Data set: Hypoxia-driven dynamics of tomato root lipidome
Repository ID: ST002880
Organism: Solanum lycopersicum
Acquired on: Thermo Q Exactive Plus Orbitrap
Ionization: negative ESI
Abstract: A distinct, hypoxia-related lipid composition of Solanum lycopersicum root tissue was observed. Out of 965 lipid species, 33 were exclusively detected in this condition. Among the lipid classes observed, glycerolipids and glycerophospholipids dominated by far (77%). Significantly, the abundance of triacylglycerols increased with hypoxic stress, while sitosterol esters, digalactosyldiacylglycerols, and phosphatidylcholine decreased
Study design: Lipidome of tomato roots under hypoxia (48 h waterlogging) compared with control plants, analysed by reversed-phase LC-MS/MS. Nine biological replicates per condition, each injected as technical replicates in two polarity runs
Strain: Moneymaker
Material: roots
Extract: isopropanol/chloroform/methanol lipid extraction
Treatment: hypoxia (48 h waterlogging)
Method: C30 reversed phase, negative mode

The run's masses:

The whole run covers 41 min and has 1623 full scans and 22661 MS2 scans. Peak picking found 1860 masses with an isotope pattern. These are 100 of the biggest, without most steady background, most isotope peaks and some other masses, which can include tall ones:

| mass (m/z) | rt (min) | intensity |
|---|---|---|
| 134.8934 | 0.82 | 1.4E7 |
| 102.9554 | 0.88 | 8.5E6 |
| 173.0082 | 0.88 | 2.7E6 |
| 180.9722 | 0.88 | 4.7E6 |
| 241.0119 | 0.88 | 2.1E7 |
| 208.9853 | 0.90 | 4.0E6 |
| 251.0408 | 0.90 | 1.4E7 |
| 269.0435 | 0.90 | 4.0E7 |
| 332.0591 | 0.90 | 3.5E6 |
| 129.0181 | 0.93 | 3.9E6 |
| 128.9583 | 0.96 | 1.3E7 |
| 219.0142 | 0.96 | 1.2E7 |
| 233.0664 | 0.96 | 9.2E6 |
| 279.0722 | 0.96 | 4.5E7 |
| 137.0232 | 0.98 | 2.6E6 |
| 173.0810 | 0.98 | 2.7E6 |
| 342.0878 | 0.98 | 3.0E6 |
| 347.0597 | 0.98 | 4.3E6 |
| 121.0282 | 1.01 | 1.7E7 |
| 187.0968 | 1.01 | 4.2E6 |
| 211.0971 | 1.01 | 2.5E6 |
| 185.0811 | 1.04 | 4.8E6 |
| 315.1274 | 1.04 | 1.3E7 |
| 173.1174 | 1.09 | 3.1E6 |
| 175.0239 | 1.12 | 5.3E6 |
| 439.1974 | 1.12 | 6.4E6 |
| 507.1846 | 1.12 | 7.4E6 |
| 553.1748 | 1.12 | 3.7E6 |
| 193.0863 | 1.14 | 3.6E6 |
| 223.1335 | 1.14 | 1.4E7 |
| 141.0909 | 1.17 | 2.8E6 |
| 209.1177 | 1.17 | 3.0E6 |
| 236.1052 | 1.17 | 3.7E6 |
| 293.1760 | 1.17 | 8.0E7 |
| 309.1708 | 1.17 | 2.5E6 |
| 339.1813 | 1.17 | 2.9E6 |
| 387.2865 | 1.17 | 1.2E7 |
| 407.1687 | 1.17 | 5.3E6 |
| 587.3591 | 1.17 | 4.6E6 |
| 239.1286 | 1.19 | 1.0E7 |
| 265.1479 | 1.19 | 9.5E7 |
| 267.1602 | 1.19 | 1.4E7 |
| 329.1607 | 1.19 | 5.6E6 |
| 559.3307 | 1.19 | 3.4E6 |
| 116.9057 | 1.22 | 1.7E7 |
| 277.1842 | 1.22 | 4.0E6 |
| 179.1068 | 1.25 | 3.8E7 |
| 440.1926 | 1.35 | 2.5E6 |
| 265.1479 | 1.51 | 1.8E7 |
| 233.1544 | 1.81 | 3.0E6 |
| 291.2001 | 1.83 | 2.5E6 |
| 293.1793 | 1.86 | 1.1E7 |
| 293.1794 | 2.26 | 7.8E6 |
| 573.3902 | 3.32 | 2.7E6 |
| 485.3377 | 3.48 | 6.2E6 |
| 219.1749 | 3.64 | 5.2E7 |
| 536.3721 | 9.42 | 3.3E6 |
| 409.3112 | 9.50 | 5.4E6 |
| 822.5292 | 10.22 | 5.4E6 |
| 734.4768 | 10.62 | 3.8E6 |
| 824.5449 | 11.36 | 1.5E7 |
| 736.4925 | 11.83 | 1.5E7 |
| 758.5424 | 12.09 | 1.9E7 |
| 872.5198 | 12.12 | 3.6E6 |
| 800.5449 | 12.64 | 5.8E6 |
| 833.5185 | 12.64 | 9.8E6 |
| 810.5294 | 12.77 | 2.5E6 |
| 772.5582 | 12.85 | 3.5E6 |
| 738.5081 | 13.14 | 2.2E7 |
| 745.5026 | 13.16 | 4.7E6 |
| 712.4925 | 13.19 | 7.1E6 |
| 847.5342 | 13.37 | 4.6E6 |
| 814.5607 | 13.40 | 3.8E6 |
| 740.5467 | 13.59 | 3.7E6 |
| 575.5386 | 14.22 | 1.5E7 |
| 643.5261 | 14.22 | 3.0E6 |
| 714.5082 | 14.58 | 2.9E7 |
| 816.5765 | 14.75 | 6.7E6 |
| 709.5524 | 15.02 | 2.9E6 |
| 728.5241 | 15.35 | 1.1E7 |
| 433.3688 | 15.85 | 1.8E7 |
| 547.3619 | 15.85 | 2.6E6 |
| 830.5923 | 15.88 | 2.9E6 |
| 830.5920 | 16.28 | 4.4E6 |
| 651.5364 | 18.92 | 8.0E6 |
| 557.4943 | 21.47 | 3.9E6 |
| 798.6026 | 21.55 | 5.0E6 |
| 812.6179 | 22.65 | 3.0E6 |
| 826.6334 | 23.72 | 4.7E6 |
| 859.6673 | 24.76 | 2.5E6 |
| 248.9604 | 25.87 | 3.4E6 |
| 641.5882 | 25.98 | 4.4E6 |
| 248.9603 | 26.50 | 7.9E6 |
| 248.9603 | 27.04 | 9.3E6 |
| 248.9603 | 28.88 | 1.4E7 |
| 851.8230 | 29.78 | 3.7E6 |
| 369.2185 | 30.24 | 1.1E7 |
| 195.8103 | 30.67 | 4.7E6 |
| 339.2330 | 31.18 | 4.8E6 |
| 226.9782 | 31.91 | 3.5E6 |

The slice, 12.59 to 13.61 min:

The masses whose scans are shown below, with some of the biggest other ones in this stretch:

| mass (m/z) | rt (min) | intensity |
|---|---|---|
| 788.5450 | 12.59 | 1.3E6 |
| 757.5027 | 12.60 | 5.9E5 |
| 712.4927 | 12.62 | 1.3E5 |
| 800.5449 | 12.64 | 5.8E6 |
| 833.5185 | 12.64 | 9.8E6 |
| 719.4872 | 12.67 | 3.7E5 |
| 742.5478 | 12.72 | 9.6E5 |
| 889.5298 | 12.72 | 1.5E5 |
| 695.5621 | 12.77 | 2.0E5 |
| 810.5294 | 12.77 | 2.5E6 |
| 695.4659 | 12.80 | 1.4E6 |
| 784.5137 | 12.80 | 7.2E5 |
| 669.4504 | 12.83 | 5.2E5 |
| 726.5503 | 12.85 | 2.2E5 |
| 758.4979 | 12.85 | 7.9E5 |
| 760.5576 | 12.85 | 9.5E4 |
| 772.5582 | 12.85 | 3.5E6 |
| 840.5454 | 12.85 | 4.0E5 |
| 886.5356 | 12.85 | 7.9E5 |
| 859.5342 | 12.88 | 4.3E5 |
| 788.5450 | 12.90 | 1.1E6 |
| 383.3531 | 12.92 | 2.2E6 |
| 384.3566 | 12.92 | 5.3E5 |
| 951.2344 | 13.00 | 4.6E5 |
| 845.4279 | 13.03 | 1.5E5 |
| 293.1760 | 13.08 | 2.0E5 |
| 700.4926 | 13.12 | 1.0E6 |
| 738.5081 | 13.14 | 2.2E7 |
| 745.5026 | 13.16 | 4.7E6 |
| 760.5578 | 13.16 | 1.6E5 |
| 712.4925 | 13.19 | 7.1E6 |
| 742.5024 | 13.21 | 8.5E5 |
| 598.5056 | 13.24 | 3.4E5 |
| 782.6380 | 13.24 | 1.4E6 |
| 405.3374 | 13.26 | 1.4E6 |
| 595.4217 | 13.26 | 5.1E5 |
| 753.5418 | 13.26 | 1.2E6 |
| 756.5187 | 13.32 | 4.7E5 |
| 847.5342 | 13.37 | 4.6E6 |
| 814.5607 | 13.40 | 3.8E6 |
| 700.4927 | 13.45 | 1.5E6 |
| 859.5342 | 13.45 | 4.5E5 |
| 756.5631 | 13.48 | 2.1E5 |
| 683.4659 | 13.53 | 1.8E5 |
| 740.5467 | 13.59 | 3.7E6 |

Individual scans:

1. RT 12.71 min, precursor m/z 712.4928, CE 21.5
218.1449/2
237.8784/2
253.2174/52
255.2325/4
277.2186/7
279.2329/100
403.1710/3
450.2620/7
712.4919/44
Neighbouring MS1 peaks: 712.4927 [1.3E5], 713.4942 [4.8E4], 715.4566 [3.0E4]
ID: C39H71NO8P-; most likely C39H72NO8P as [M-H]-. No structure assigned. Class: Glycerophospholipids.
Annotated peaks:
253.2174 C16H29O2-
255.2325 C16H31O2-
279.2329 C18H31O2-
450.2620 C21H41NO7P-
712.4919 precursor

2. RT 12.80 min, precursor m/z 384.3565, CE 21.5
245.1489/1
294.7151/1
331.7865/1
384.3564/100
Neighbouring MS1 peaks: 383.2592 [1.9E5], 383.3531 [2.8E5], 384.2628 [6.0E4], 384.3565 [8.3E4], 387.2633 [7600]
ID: Tentative composition C24H47O3-. What was isolated is the M+1 isotope of that ion.

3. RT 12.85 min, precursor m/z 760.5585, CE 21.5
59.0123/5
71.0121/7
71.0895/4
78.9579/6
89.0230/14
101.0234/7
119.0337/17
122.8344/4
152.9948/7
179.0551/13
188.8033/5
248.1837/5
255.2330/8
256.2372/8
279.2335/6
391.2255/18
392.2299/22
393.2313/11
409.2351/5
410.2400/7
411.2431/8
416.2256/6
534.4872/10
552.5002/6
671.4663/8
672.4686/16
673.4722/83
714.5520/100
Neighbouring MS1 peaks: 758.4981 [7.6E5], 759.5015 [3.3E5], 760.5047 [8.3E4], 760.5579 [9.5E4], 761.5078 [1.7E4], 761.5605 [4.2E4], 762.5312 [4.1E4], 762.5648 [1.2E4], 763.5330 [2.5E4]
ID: Ion formula C41H78NO11-; adduct and structure open. Class: Sphingolipids.
Annotated peaks:
101.0234 C4H5O3-
179.0551 C6H11O6-
255.2330 C16H31O2-
279.2335 C18H31O2-
392.2299 C18H34NO8-
393.2313 C25H31NO3-•
410.2400 C18H36NO9-
552.5002 C34H66NO4-
672.4686 C36H66NO10- loss of C5H12O
714.5520 C40H76NO9- loss of CH2O2

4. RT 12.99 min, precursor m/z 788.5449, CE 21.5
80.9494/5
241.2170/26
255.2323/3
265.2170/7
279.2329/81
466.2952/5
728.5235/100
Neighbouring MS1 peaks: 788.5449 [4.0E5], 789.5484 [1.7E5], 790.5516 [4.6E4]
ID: PC 15:0_18:2, C41H78NO8P, [M+HCOO]-; phosphatidylcholine by its class-specific fragments.
Annotated peaks:
241.2170 C15H29O2-
265.2170 C17H29O2-
279.2329 C18H31O2-
728.5235 C40H75NO8P- loss of C2H4O2

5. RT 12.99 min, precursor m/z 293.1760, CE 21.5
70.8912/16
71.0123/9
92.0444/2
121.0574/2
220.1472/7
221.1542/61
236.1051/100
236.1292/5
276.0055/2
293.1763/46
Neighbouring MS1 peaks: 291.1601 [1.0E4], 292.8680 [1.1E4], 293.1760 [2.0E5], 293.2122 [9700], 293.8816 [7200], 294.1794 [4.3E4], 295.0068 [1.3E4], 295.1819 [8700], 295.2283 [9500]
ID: C17H25O4-; most likely C17H26O4 as [M-H]-. No structure assigned.
Ranked candidates for C17H26O4 [M-H]-:
CC(C)(C)C1=CC(O)(CCC(=O)O)C=C(C(C)(C)C)C1=O (0.37)
CCOC(=O)C1=CC(O)(C(C)(C)C)C(=O)C(C(C)(C)C)=C1 (0.04)
(3,5-ditert-butyl-4-hydroxyphenyl) 3-hydroxypropanoate, CC(C)(C)c1cc(OC(=O)CCO)cc(C(C)(C)C)c1O (0.04)
not listed (0.55)
Annotated peaks:
221.1542 C14H21O2- loss of C3H4O2
236.1051 C13H16O4-•
293.1763 precursor

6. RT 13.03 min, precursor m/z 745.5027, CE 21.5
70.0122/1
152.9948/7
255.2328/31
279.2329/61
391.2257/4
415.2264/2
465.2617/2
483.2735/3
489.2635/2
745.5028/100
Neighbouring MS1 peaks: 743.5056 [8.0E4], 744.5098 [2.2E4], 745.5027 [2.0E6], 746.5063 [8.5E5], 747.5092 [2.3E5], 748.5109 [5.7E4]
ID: [M-H]- of PG 16:0_18:2, C40H75O10P (rule-based lipid annotation).
Annotated peaks:
152.9948 C3H6O5P-
255.2328 C16H31O2-
279.2329 C18H31O2-
391.2257 C19H36O6P-
483.2735 C22H44O9P-
745.5028 precursor

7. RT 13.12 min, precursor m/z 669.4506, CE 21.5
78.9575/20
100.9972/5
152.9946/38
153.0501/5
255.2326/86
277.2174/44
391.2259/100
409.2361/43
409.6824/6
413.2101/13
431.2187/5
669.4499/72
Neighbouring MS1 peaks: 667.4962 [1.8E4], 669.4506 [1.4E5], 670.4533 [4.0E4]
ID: Fragments are those of a phosphatidic acid. Mass fits PA 16:0_18:3, C37H67O8P, as [M-H]-.
Annotated peaks:
255.2326 C16H31O2-
277.2174 C18H29O2-
391.2259 C19H36O6P-
409.2361 C19H38O7P-
413.2101 C21H34O6P-
669.4499 precursor

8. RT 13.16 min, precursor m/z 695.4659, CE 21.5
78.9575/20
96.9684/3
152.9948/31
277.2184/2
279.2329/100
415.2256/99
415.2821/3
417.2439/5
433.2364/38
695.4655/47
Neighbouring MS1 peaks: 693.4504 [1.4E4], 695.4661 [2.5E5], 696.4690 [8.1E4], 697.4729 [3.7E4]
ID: Fragments are those of a phosphatidic acid. Mass fits PA 18:2_18:2, C39H69O8P, as [M-H]-. Double-bond positions are not determined.
Annotated peaks:
152.9948 C3H6O5P-
279.2329 C18H31O2-
415.2256 C21H36O6P-
433.2364 C21H38O7P-
695.4655 precursor

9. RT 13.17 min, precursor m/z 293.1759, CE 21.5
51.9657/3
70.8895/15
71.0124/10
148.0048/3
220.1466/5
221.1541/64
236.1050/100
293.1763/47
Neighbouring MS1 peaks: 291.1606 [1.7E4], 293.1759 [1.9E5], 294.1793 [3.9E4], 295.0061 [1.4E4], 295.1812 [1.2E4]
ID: C17H25O4-; most likely C17H26O4 as [M-H]-. No structure assigned.
Ranked candidates for C17H26O4 [M-H]-:
CC(C)(C)C1=CC(O)(CCC(=O)O)C=C(C(C)(C)C)C1=O (0.37)
CCOC(=O)C1=CC(O)(C(C)(C)C)C(=O)C(C(C)(C)C)=C1 (0.04)
(3,5-ditert-butyl-4-hydroxyphenyl) 3-hydroxypropanoate, CC(C)(C)c1cc(OC(=O)CCO)cc(C(C)(C)C)c1O (0.04)
not listed (0.55)
Annotated peaks:
221.1541 C14H21O2- loss of C3H4O2
236.1050 C13H16O4-•
293.1763 precursor

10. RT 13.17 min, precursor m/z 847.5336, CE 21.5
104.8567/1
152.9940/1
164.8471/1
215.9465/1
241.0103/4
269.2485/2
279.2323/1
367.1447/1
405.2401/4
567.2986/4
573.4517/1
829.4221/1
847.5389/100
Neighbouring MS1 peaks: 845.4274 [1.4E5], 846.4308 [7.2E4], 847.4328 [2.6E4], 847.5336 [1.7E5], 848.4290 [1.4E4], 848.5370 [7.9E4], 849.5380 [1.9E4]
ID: PI 17:0_18:2, C44H81O13P, [M-H]-; phosphatidylinositol by its class-specific fragments.
Annotated peaks:
269.2485 C17H33O2-
279.2323 C18H31O2-
405.2401 C20H38O6P-
573.4517 C36H61O5-
847.5389 precursor

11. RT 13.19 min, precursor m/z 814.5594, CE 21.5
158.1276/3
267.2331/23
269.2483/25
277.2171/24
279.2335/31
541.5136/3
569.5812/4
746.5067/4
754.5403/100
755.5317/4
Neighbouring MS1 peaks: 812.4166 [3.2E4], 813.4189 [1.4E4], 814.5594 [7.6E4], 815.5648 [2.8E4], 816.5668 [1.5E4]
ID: [M+HCOO]- of PC 35:3, C43H80NO8P (rule-based lipid annotation).
Annotated peaks:
267.2331 C17H31O2-
269.2483 C17H33O2-
277.2171 C18H29O2-
279.2335 C18H31O2-
754.5403 C42H77NO8P- loss of C2H4O2

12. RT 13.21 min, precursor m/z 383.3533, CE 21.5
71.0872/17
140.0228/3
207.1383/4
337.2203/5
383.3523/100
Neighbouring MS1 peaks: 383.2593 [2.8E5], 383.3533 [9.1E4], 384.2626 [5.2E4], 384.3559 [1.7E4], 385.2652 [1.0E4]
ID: Ion formula C24H47O3-; adduct and structure open.
Annotated peaks:
71.0872 C5H11-
383.3523 precursor

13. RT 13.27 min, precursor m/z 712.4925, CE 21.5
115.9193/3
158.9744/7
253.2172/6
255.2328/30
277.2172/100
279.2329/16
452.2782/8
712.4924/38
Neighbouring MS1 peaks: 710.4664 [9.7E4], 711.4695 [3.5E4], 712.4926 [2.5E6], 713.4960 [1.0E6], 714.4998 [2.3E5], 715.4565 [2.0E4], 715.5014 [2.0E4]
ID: Lipid: PE 16:0_18:3 (C39H72NO8P, [M-H]-).
Annotated peaks:
253.2172 C16H29O2-
255.2328 C16H31O2-
277.2172 C18H29O2-
279.2329 C18H31O2-
452.2782 C21H43NO7P-
712.4924 precursor

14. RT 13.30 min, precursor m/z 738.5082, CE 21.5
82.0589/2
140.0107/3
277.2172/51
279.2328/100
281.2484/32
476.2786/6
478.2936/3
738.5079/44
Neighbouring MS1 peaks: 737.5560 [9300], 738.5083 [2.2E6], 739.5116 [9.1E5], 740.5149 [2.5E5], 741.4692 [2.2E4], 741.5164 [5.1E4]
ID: Level 3: PE 18:2_18:2 | C41H74NO8P | [M-H]-. Double-bond positions are not determined.
Annotated peaks:
277.2172 C18H29O2-
279.2328 C18H31O2-
281.2484 C18H33O2-
476.2786 C23H43NO7P-
738.5079 precursor

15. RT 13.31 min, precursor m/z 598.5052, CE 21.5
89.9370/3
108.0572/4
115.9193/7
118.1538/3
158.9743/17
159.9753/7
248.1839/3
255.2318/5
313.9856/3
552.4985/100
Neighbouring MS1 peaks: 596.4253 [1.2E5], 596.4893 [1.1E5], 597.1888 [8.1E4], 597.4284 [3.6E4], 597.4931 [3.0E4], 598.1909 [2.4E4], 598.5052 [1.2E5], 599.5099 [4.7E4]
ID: Ion formula C35H68NO6-; adduct and structure open.
Annotated peaks:
255.2318 C16H31O2-
552.4985 C34H66NO4- loss of CH2O2

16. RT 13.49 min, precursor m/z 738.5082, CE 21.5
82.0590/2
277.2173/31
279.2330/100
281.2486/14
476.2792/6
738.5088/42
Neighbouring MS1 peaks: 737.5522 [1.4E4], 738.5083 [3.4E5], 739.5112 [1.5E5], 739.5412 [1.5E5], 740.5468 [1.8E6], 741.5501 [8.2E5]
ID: phosphatidylethanolamine; PE 18:2_18:2; C41H74NO8P; [M-H]-.
Annotated peaks:
277.2173 C18H29O2-
279.2330 C18H31O2-
281.2486 C18H33O2-
476.2792 C23H43NO7P-
738.5088 precursor

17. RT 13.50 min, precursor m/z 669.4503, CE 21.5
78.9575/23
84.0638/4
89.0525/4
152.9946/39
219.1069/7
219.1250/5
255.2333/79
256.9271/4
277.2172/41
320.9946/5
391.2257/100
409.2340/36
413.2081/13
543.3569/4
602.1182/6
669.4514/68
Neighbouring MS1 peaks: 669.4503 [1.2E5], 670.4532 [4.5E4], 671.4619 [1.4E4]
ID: Level 3: PA 16:0_18:3 | C37H67O8P | [M-H]-. Chain lengths come from the fragments; sn-positions and double-bond positions are open.
Annotated peaks:
255.2333 C16H31O2-
277.2172 C18H29O2-
391.2257 C19H36O6P-
669.4514 precursor

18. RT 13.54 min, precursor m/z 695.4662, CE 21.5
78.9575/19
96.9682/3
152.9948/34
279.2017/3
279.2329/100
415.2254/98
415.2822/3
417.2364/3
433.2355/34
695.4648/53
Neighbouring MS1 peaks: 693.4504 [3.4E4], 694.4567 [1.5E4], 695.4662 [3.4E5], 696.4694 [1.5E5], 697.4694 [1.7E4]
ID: phosphatidic acid; PA 18:2_18:2; C39H69O8P; [M-H]-.
Annotated peaks:
279.2329 C18H31O2-
415.2254 C21H36O6P-
433.2355 C21H38O7P-
695.4648 precursor

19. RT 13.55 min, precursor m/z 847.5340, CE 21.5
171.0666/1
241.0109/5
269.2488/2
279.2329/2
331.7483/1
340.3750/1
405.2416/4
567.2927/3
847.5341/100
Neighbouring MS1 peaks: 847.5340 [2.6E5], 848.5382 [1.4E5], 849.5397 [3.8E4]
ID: [M-H]- of PI 17:0_18:2, C44H81O13P (rule-based lipid annotation).
Annotated peaks:
171.0666 C8H11O4-
241.0109 C6H10O8P-
269.2488 C17H33O2-
279.2329 C18H31O2-
405.2416 C20H38O6P-
567.2927 C26H48O11P-
847.5341 precursor

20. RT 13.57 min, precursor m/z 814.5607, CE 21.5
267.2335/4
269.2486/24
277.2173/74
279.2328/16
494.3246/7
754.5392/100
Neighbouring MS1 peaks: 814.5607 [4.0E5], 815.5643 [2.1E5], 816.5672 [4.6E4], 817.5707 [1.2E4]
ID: Level 3: PC 17:0_18:3 | C43H80NO8P | [M+HCOO]-.
Annotated peaks:
267.2335 C17H31O2-
269.2486 C17H33O2-
277.2173 C18H29O2-
279.2328 C18H31O2-
494.3246 C24H49NO7P-
754.5392 C42H77NO8P- loss of C2H4O2

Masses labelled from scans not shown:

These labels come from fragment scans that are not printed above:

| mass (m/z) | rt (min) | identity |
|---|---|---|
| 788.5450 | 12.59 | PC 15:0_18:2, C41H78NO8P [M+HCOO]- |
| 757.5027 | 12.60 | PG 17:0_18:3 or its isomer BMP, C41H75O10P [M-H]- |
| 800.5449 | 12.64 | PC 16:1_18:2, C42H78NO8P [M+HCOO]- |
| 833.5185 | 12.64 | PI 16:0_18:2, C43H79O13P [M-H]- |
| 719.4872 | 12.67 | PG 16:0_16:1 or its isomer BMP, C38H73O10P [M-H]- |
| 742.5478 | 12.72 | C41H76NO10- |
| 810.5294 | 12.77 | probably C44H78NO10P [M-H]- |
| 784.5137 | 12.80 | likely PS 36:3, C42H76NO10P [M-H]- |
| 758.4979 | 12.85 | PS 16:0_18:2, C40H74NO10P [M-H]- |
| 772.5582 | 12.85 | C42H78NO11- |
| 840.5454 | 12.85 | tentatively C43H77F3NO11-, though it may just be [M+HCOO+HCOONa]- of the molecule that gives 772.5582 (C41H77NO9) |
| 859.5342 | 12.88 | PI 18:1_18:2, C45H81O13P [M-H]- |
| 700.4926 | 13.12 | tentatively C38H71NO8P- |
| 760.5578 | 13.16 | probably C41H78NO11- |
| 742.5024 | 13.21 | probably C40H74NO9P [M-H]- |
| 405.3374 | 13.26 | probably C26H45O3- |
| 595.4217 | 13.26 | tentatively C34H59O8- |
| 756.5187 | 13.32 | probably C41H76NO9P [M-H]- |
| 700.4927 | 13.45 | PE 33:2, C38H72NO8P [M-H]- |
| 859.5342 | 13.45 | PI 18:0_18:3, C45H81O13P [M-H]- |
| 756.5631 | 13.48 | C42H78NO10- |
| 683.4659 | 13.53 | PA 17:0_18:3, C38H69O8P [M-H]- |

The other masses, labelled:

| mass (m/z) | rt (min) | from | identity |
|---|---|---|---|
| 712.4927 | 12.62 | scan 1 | probably C39H72NO8P [M-H]- |
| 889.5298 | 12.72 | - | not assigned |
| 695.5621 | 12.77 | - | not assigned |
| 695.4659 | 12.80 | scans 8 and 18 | PA 18:2_18:2, C39H69O8P [M-H]- |
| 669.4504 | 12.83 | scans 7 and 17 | PA 16:0_18:3, C37H67O8P [M-H]- |
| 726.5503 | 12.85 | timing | probably [M-H]- of the molecule that gives 772.5582 (C41H77NO9) |
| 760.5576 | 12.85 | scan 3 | C41H78NO11- |
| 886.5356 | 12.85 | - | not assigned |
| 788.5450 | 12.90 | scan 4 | PC 15:0_18:2, C41H78NO8P [M+HCOO]- |
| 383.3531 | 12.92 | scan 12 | C24H47O3- |
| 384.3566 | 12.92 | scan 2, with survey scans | probably an isotope peak of 383.3531 |
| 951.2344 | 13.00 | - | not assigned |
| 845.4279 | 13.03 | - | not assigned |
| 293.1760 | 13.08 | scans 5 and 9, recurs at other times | probably C17H26O4 [M-H]- (perhaps background, or a peak's tail) |
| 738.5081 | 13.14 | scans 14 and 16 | PE 18:2_18:2, C41H74NO8P [M-H]- |
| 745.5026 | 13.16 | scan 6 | PG 16:0_18:2 or its isomer BMP, C40H75O10P [M-H]- |
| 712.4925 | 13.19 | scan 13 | PE 16:0_18:3, C39H72NO8P [M-H]- |
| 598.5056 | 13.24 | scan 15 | C35H68NO6- |
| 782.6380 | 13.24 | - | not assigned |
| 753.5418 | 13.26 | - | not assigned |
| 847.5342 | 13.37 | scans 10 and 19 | PI 17:0_18:2, C44H81O13P [M-H]- |
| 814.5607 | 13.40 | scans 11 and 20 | PC 35:3, C43H80NO8P [M+HCOO]- |
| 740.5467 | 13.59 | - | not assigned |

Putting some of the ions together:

- At 12.85 min, 2 masses probably come from one molecule, C41H77NO9: 772.5582 [M+HCOO]- and 726.5503 [M-H]-.